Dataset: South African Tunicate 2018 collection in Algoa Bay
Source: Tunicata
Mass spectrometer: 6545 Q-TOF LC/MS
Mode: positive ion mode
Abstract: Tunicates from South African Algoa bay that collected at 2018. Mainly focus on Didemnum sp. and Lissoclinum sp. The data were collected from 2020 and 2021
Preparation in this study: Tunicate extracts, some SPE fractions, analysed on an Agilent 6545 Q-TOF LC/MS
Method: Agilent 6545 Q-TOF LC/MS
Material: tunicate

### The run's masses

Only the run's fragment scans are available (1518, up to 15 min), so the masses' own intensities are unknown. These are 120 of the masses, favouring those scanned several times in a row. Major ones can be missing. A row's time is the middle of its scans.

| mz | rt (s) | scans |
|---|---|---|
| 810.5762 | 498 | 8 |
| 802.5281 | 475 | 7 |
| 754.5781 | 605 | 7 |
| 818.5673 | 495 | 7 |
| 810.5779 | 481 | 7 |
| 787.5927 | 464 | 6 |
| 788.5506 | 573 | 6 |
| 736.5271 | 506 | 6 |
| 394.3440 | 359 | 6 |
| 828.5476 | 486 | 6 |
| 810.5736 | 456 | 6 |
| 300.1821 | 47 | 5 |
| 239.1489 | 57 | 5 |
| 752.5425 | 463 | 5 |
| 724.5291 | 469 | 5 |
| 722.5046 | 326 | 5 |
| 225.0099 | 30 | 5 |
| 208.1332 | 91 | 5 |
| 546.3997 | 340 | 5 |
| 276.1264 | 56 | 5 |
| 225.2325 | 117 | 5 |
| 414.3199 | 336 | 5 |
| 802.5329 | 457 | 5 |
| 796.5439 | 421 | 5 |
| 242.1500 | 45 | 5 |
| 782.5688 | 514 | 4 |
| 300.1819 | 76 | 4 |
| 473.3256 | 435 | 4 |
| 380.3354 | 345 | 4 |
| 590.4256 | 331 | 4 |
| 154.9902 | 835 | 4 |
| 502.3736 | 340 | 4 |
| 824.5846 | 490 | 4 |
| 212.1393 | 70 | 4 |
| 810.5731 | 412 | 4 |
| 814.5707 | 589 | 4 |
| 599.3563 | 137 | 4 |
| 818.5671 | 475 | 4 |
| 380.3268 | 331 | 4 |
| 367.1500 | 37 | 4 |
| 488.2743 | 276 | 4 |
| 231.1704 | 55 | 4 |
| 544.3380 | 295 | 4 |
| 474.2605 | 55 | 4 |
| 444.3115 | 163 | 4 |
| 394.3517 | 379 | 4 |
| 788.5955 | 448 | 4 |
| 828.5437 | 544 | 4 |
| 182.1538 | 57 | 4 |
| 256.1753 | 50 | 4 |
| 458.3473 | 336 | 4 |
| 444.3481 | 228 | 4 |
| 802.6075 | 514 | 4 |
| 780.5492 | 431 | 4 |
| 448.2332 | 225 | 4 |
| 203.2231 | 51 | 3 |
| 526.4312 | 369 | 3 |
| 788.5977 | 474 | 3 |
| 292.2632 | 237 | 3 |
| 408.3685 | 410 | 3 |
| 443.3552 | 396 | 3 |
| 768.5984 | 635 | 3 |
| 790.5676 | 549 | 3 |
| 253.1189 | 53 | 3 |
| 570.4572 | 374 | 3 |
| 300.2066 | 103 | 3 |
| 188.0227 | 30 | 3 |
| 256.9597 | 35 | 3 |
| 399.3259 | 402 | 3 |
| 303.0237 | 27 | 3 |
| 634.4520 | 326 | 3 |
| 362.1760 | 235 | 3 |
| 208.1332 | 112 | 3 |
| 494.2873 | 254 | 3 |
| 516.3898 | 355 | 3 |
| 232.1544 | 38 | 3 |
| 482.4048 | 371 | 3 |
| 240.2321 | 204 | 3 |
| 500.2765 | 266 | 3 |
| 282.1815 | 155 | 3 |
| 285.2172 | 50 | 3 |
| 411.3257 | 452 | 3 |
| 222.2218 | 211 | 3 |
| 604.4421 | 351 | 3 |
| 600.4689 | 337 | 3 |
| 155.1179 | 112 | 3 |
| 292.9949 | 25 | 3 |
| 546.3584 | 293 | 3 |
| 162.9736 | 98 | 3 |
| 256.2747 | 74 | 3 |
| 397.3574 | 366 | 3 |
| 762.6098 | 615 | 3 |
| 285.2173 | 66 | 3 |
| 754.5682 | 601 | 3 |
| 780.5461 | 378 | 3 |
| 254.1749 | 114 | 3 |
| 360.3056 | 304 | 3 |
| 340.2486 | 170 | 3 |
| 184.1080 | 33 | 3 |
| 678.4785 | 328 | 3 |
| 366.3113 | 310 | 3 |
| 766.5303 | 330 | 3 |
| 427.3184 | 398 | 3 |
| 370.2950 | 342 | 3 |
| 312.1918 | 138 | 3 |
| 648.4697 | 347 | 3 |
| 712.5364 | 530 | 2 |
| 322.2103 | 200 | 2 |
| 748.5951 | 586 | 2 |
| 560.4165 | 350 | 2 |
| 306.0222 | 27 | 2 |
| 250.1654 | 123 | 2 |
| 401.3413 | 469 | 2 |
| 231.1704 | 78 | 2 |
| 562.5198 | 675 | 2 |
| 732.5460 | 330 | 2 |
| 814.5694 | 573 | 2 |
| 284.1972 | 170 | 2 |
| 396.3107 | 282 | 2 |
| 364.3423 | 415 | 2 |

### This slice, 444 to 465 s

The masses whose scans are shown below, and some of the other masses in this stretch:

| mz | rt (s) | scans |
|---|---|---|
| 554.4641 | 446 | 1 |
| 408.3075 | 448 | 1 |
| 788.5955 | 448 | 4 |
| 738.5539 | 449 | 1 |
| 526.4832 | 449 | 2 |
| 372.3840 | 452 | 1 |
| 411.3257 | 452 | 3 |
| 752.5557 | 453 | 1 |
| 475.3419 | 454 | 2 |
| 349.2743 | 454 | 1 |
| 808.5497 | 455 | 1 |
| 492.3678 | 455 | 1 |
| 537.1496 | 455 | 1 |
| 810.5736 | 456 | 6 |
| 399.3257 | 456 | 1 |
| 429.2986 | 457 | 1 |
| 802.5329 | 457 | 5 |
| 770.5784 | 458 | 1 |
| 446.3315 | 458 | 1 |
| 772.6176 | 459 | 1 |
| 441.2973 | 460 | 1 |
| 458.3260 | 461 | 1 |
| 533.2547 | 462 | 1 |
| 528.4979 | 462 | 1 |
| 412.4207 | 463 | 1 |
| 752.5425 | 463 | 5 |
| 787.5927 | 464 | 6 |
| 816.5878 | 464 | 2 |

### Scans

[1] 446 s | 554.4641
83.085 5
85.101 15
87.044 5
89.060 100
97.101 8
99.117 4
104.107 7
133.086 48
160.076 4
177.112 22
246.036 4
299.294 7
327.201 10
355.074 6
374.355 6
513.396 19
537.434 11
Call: Ion C29H64NO8+, likely [M+NH4]+ of C29H60O8; structure open. (p = 0.96). Class: Organooxygen compounds.
Possible structures for C29H60O8 [M+NH4]+ (probability):
  CCCCCCCCCCCCCCCOCCOCCOCCOCCOCCOCCOCCO 48%
  none of these 52%
Assigned peaks:
  83.085 C6H11+
  85.101 C6H13+
  87.044 C4H7O2+
  97.101 C7H13+
  99.117 C7H15+
  160.076 C10H10NO+
  299.294 C19H39O2+
  327.201 C14H31O8+
  537.434 C29H61O8+ (loss of NH3)

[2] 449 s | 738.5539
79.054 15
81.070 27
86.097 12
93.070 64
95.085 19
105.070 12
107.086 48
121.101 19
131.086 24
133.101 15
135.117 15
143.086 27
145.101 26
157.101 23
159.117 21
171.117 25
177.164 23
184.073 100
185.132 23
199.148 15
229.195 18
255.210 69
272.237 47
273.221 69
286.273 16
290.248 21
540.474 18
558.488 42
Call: Small ions: 171.117 C13H15+, 159.117 C12H15+, 157.101 C12H13+, 145.101 C11H13+, 143.086 C11H11+, 135.117 C10H15+, 133.101 C10H13+, 131.086 C10H11+, 121.101 C9H13+, 107.086 C8H11+, 105.070 C8H9+, 95.085 C7H11+, 93.070 C7H9+, 86.097 C5H12N+, 81.070 C6H9+, 79.054 C6H7+. Formula: undetermined. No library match.

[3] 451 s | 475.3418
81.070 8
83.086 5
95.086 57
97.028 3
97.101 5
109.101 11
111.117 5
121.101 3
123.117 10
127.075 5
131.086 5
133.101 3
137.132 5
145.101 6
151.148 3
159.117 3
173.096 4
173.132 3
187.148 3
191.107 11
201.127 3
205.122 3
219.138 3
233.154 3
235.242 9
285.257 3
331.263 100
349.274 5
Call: The ion is C29H47O5+. (p = 0.94).
Assigned peaks:
  81.070 C6H9+
  83.086 C6H11+
  95.086 C7H11+
  97.101 C7H13+
  109.101 C8H13+
  111.117 C8H15+
  123.117 C9H15+
  127.075 C7H11O2+
  131.086 C10H11+
  137.132 C10H17+
  145.101 C11H13+
  173.096 C12H13O+
  191.107 C12H15O2+
  235.242 C17H31+
  331.263 C22H35O2+ (loss of C7H12O3)
  349.274 C22H37O3+ (loss of C7H10O2)

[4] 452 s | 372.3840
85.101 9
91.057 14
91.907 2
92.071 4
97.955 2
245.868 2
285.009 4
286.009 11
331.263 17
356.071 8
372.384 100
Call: Small ions: 92.071 C3H10NO2+, 85.101 C6H13+. Formula: undetermined. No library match.

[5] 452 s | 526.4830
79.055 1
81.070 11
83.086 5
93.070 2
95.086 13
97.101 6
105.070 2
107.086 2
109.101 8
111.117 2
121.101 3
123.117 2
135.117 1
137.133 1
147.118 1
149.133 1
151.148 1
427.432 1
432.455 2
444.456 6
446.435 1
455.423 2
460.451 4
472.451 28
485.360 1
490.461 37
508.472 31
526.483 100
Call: The ion is C32H64NO4+. (p = 0.99).
Assigned peaks:
  81.070 C6H9+
  83.086 C6H11+
  93.070 C7H9+
  95.086 C7H11+
  97.101 C7H13+
  105.070 C8H9+
  107.086 C8H11+
  109.101 C8H13+
  111.117 C8H15+
  121.101 C9H13+
  123.117 C9H15+
  135.117 C10H15+
  432.455 C30H58N+ (loss of C2H6O4)
  444.456 C31H58N+
  455.423 C32H55O+
  460.451 C31H58NO+
  472.451 C32H58NO+ (loss of 3 H2O)
  490.461 C32H60NO2+ (loss of 2 H2O)
  508.472 C32H62NO3+ (loss of H2O)
  526.483 precursor

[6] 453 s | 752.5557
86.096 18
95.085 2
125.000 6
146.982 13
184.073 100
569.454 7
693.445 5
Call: Ion C43H79NO7P+, likely [M+H]+ of C43H78NO7P; structure open. (p = 0.95). Class: Glycerophospholipids.
Assigned peaks:
  86.096 C5H12N+
  125.000 C2H6O4P+
  184.073 C5H15NO4P+

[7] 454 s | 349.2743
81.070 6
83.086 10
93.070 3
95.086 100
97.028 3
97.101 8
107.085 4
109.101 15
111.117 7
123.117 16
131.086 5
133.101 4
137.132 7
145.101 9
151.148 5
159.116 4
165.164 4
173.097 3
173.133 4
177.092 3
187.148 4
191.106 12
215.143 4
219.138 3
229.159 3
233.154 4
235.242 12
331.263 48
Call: The ion is C22H37O3+. (p = 0.99).
Assigned peaks:
  81.070 C6H9+
  83.086 C6H11+
  95.086 C7H11+
  97.101 C7H13+
  107.085 C8H11+
  109.101 C8H13+
  111.117 C8H15+
  123.117 C9H15+
  131.086 C10H11+
  137.132 C10H17+
  145.101 C11H13+
  151.148 C11H19+ (loss of C11H18O3)
  187.148 C14H19+ (loss of C8H18O3)
  191.106 C12H15O2+ (loss of C10H22O)
  233.154 C15H21O2+ (loss of C7H16O)
  235.242 C17H31+ (loss of C5H6O3)
  331.263 C22H35O2+ (loss of H2O)

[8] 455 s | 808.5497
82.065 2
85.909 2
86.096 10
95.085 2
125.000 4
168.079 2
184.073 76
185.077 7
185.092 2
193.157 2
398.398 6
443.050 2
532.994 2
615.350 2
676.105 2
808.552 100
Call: Best ion formula, uncertain: C45H79NO9P+.
Assigned peaks:
  86.096 C5H12N+
  125.000 C2H6O4P+
  184.073 C5H15NO4P+
  398.398 C25H52NO2+
  808.552 precursor

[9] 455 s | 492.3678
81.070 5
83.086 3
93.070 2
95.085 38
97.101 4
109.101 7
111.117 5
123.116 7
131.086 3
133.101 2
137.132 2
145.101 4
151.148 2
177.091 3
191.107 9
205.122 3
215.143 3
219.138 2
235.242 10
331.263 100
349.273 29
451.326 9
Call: Ion C29H50NO5+, likely [M+NH4]+ of C29H46O5; structure open. (p = 0.90).
Assigned peaks:
  81.070 C6H9+
  95.085 C7H11+
  97.101 C7H13+
  109.101 C8H13+
  111.117 C8H15+
  123.116 C9H15+
  145.101 C11H13+
  191.107 C12H15O2+
  235.242 C17H31+
  331.263 C22H35O2+ (loss of C7H15NO3)
  349.273 C22H37O3+ (loss of C7H13NO2)

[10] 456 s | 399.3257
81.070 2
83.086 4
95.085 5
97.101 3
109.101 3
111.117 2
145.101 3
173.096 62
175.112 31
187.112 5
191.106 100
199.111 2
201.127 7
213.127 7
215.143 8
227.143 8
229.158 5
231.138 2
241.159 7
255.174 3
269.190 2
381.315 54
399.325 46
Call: Ion C27H43O2+, likely [M+H]+ of C27H42O2; structure open. (p = 0.91). Class: Steroids and steroid derivatives.
Possible structures for C27H42O2 [M+H]+ (probability):
  CC(C)CCCC(C)C1CCC2C3=C(CCC21C)C1(C)CCC(O)CC1=CC3=O 44%
  CC1=C(C=CC2=CCCC3(C)C2CCC3C(C)CCCC(C)C)CC(O)CC1=O 6%
  none of these 50%
Assigned peaks:
  95.085 C7H11+
  173.096 C12H13O+
  175.112 C12H15O+
  187.112 C13H15O+
  191.106 C12H15O2+
  201.127 C14H17O+ (loss of C13H26O)
  213.127 C15H17O+ (loss of C12H26O)
  215.143 C15H19O+ (loss of C12H24O)
  227.143 C16H19O+ (loss of C11H24O)
  229.158 C16H21O+ (loss of C11H22O)
  241.159 C17H21O+ (loss of C10H22O)
  381.315 C27H41O+ (loss of H2O)
  399.325 precursor

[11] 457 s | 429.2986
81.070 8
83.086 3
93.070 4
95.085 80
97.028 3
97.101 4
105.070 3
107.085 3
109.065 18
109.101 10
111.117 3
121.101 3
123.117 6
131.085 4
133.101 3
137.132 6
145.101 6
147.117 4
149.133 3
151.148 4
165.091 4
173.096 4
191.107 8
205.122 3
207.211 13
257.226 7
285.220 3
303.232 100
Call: Tentatively CC(C)CCCC(C)C1CCC2C(=CC(=O)OC3(C)CCC=CC3=O)C(=O)CCC21C or a related isomer (C27H40O4, [M+H]+). (p = 0.50). Class: Prenol lipids.
Possible structures (probability):
  CC(C)CCCC(C)C1CCC2C(=CC(=O)OC3(C)CCC=CC3=O)C(=O)CCC21C as [M+H]+ 40%
  CC(C)CCCC(C)C1CCC2C(=CC(=O)OC3(C)CCC(O)CC3=O)C(=O)CCC21C as [M+H-H2O]+ 5%
  none of these 55%
Assigned peaks:
  81.070 C6H9+
  93.070 C7H9+
  95.085 C7H11+
  97.101 C7H13+
  109.065 C7H9O+
  109.101 C8H13+
  123.117 C9H15+
  137.132 C10H17+
  145.101 C11H13+
  191.107 C12H15O2+
  207.211 C15H27+
  257.226 C19H29+ (loss of C8H12O4)
  303.232 C20H31O2+ (loss of C7H10O2)

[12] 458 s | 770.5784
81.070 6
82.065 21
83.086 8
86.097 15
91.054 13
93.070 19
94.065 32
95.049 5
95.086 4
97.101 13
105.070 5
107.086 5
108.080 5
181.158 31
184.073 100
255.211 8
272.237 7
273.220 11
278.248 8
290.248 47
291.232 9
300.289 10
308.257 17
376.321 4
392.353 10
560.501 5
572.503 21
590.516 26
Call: Losses from the precursor: C6H12O6 to 590.516. Small ions: 105.070 C8H9+, 97.101 C7H13+, 95.049 C6H7O+, 94.065 C6H8N+, 93.070 C7H9+, 91.054 C7H7+, 86.097 C5H12N+, 83.086 C6H11+, 82.065 C5H8N+, 81.070 C6H9+. Formula: undetermined. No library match.

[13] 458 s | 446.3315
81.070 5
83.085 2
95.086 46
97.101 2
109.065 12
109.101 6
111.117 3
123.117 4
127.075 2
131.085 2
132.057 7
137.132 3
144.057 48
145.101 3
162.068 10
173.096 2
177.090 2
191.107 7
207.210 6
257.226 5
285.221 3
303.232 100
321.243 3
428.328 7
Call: Small ions: 109.101 C8H13+, 109.065 C7H9O+, 95.086 C7H11+. Formula: undetermined. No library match.

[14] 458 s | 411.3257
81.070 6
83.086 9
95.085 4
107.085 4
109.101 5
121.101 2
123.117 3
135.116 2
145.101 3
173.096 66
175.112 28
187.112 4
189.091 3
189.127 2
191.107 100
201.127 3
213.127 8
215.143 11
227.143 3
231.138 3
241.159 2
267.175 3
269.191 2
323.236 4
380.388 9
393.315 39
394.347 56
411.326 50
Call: The ion is C28H43O2+. (p = 1.00). Class: Steroids and steroid derivatives.
Possible structures (probability):
  C=C(CCC(C)C1CCC2C3=C(CCC21C)C1(C)CCC(O)CC1=CC3=O)C(C)C as [M+H]+ (in silico) 10%
  Ergosterol peroxide, CC(C)C(C)C=CC(C)C1CCC2C1(C)CCC1C23C=CC2(CC(O)CCC12C)OO3 as [M+H-H2O]+ 4%
  none of these 86%
Assigned peaks:
  81.070 C6H9+
  83.086 C6H11+
  95.085 C7H11+
  109.101 C8H13+
  173.096 C12H13O+
  175.112 C12H15O+
  191.107 C12H15O2+
  213.127 C15H17O+ (loss of C13H26O)
  215.143 C15H19O+ (loss of C13H24O)
  393.315 C28H41O+ (loss of H2O)
  411.326 precursor

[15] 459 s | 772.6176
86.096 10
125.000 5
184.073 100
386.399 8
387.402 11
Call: [M+H]+ of PC O-36:2, C44H86NO7P (rule-based lipid annotation).
Assigned peaks:
  86.096 C5H12N+
  125.000 C2H6O4P+
  184.073 C5H15NO4P+
  386.399 C24H52NO2+

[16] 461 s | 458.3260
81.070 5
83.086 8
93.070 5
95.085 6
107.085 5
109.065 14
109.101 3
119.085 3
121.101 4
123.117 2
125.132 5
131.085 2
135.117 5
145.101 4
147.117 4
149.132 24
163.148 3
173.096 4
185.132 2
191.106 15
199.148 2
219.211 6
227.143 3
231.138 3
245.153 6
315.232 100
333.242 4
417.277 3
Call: [M+NH4]+ of C28H40O4; best candidate, uncertain: Jiangxienone, CC(C)C(C)C=CC(C)C1CCC2C(=CC(=O)OC3(C)CCC=CC3=O)C(=O)CCC21C. (p = 0.56). Class: Prenol lipids.
Possible structures for C28H40O4 [M+NH4]+ (probability):
  Jiangxienone, CC(C)C(C)C=CC(C)C1CCC2C(=CC(=O)OC3(C)CCC=CC3=O)C(=O)CCC21C 56%
  none of these 44%
Assigned peaks:
  81.070 C6H9+
  83.086 C6H11+
  93.070 C7H9+
  95.085 C7H11+
  107.085 C8H11+
  109.065 C7H9O+
  125.132 C9H17+
  135.117 C10H15+
  149.132 C11H17+
  191.106 C12H15O2+
  219.211 C16H27+
  245.153 C16H21O2+
  315.232 C21H31O2+ (loss of C7H13NO2)
  333.242 C21H33O3+ (loss of C7H11NO)

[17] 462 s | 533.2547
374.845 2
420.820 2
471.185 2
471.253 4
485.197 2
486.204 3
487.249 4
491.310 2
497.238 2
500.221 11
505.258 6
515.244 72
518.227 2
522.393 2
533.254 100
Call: Ion C33H33N4O3+, likely [M+H]+ of C33H32N4O3; structure open. (p = 0.80). Class: Tetrapyrroles and derivatives.
Assigned peaks:
  471.253 C32H31N4+ (loss of CH2O3)
  487.249 C32H31N4O+ (loss of CH2O2)
  500.221 C32H28N4O2+•
  505.258 C32H33N4O2+ (loss of CO)
  515.244 C33H31N4O2+ (loss of H2O)
  533.254 precursor

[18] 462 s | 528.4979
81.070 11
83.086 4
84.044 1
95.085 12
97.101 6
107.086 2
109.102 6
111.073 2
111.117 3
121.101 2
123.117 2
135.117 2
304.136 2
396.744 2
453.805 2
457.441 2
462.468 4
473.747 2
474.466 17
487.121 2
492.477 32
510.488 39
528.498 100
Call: Ion C32H66NO4+, likely [M+H]+ of C32H65NO4; structure open. (p = 0.96).
Possible structures for C32H65NO4 [M+H]+ (probability):
  CCCCCCCCCCCCCCC(O)C(=O)C(CO)C(O)CCCCCCCCCCCCCN 15%
  CCCCCCCCCCCCC(O)C(=O)C(CO)C(O)CCCCCCCCCCCCCCCN 8%
  CCCCCCCCCCCCCCCC(O)C(C(=O)C(O)CCCCCCCCCCCC)C(N)O 6%
  CCCCCCCCCCCCCCCC(O)C(C(=O)CC(O)CCCCCCCCCCC)C(N)O 4%
  none of these 67%
Assigned peaks:
  81.070 C6H9+
  83.086 C6H11+
  95.085 C7H11+
  97.101 C7H13+
  109.102 C8H13+
  111.117 C8H15+
  121.101 C9H13+
  123.117 C9H15+
  135.117 C10H15+
  457.441 C32H57O+
  462.468 C31H60NO+
  474.466 C32H60NO+ (loss of 3 H2O)
  492.477 C32H62NO2+ (loss of 2 H2O)
  510.488 C32H64NO3+ (loss of H2O)
  528.498 precursor

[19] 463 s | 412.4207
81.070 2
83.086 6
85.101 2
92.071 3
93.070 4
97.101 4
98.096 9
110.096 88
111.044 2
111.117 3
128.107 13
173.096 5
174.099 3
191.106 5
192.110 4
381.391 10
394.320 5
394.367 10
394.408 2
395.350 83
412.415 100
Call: Small ions: 128.107 C7H14NO+, 110.096 C7H12N+, 98.096 C6H12N+, 83.086 C6H11+. Formula: undetermined. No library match.

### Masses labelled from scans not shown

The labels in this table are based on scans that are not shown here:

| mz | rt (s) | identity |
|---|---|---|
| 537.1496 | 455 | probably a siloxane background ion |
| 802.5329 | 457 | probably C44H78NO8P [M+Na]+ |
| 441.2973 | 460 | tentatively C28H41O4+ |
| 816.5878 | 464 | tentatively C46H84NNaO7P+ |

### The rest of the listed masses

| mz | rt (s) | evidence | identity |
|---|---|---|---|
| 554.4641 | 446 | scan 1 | probably C29H60O8 [M+NH4]+ |
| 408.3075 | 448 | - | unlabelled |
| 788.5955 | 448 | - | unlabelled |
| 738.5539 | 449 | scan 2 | unlabelled |
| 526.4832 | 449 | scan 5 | C32H64NO4+ |
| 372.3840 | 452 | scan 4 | unlabelled |
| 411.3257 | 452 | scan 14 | C28H43O2+ |
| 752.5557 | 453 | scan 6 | probably C43H78NO7P [M+H]+ |
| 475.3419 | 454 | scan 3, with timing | probably [M+H]+ of the molecule that gives 492.3678 (C29H46O5) |
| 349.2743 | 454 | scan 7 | C22H37O3+ |
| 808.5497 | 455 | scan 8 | tentatively C45H79NO9P+ |
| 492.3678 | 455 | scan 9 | probably C29H46O5 [M+NH4]+ |
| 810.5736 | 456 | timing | probably [M+K]+ of the molecule that gives 772.6176 (PC O-36:2) |
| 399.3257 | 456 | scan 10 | probably C27H42O2 [M+H]+ |
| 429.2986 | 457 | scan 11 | tentatively CC(C)CCCC(C)C1CCC2C(=CC(=O)OC3(C)CCC=CC3=O)C(=O)CCC21C or an isomer, C27H40O4 [M+H]+ |
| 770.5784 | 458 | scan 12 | unlabelled |
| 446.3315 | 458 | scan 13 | unlabelled |
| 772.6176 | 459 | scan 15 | PC O-36:2, C44H86NO7P [M+H]+ |
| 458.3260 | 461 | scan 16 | tentatively Jiangxienone, C28H40O4 [M+NH4]+ |
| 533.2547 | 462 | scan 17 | probably C33H32N4O3 [M+H]+ |
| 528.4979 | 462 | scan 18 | probably C32H65NO4 [M+H]+ |
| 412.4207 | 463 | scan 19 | unlabelled |
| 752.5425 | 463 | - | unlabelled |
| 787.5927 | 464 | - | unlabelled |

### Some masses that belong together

- At 455 s, 2 masses probably come from one molecule, C29H46O5: 492.3678 [M+NH4]+ and 475.3419 [M+H]+.
- At 459 s, 2 masses probably come from one molecule, PC O-36:2 (C44H86NO7P): 772.6176 [M+H]+ and 810.5736 [M+K]+.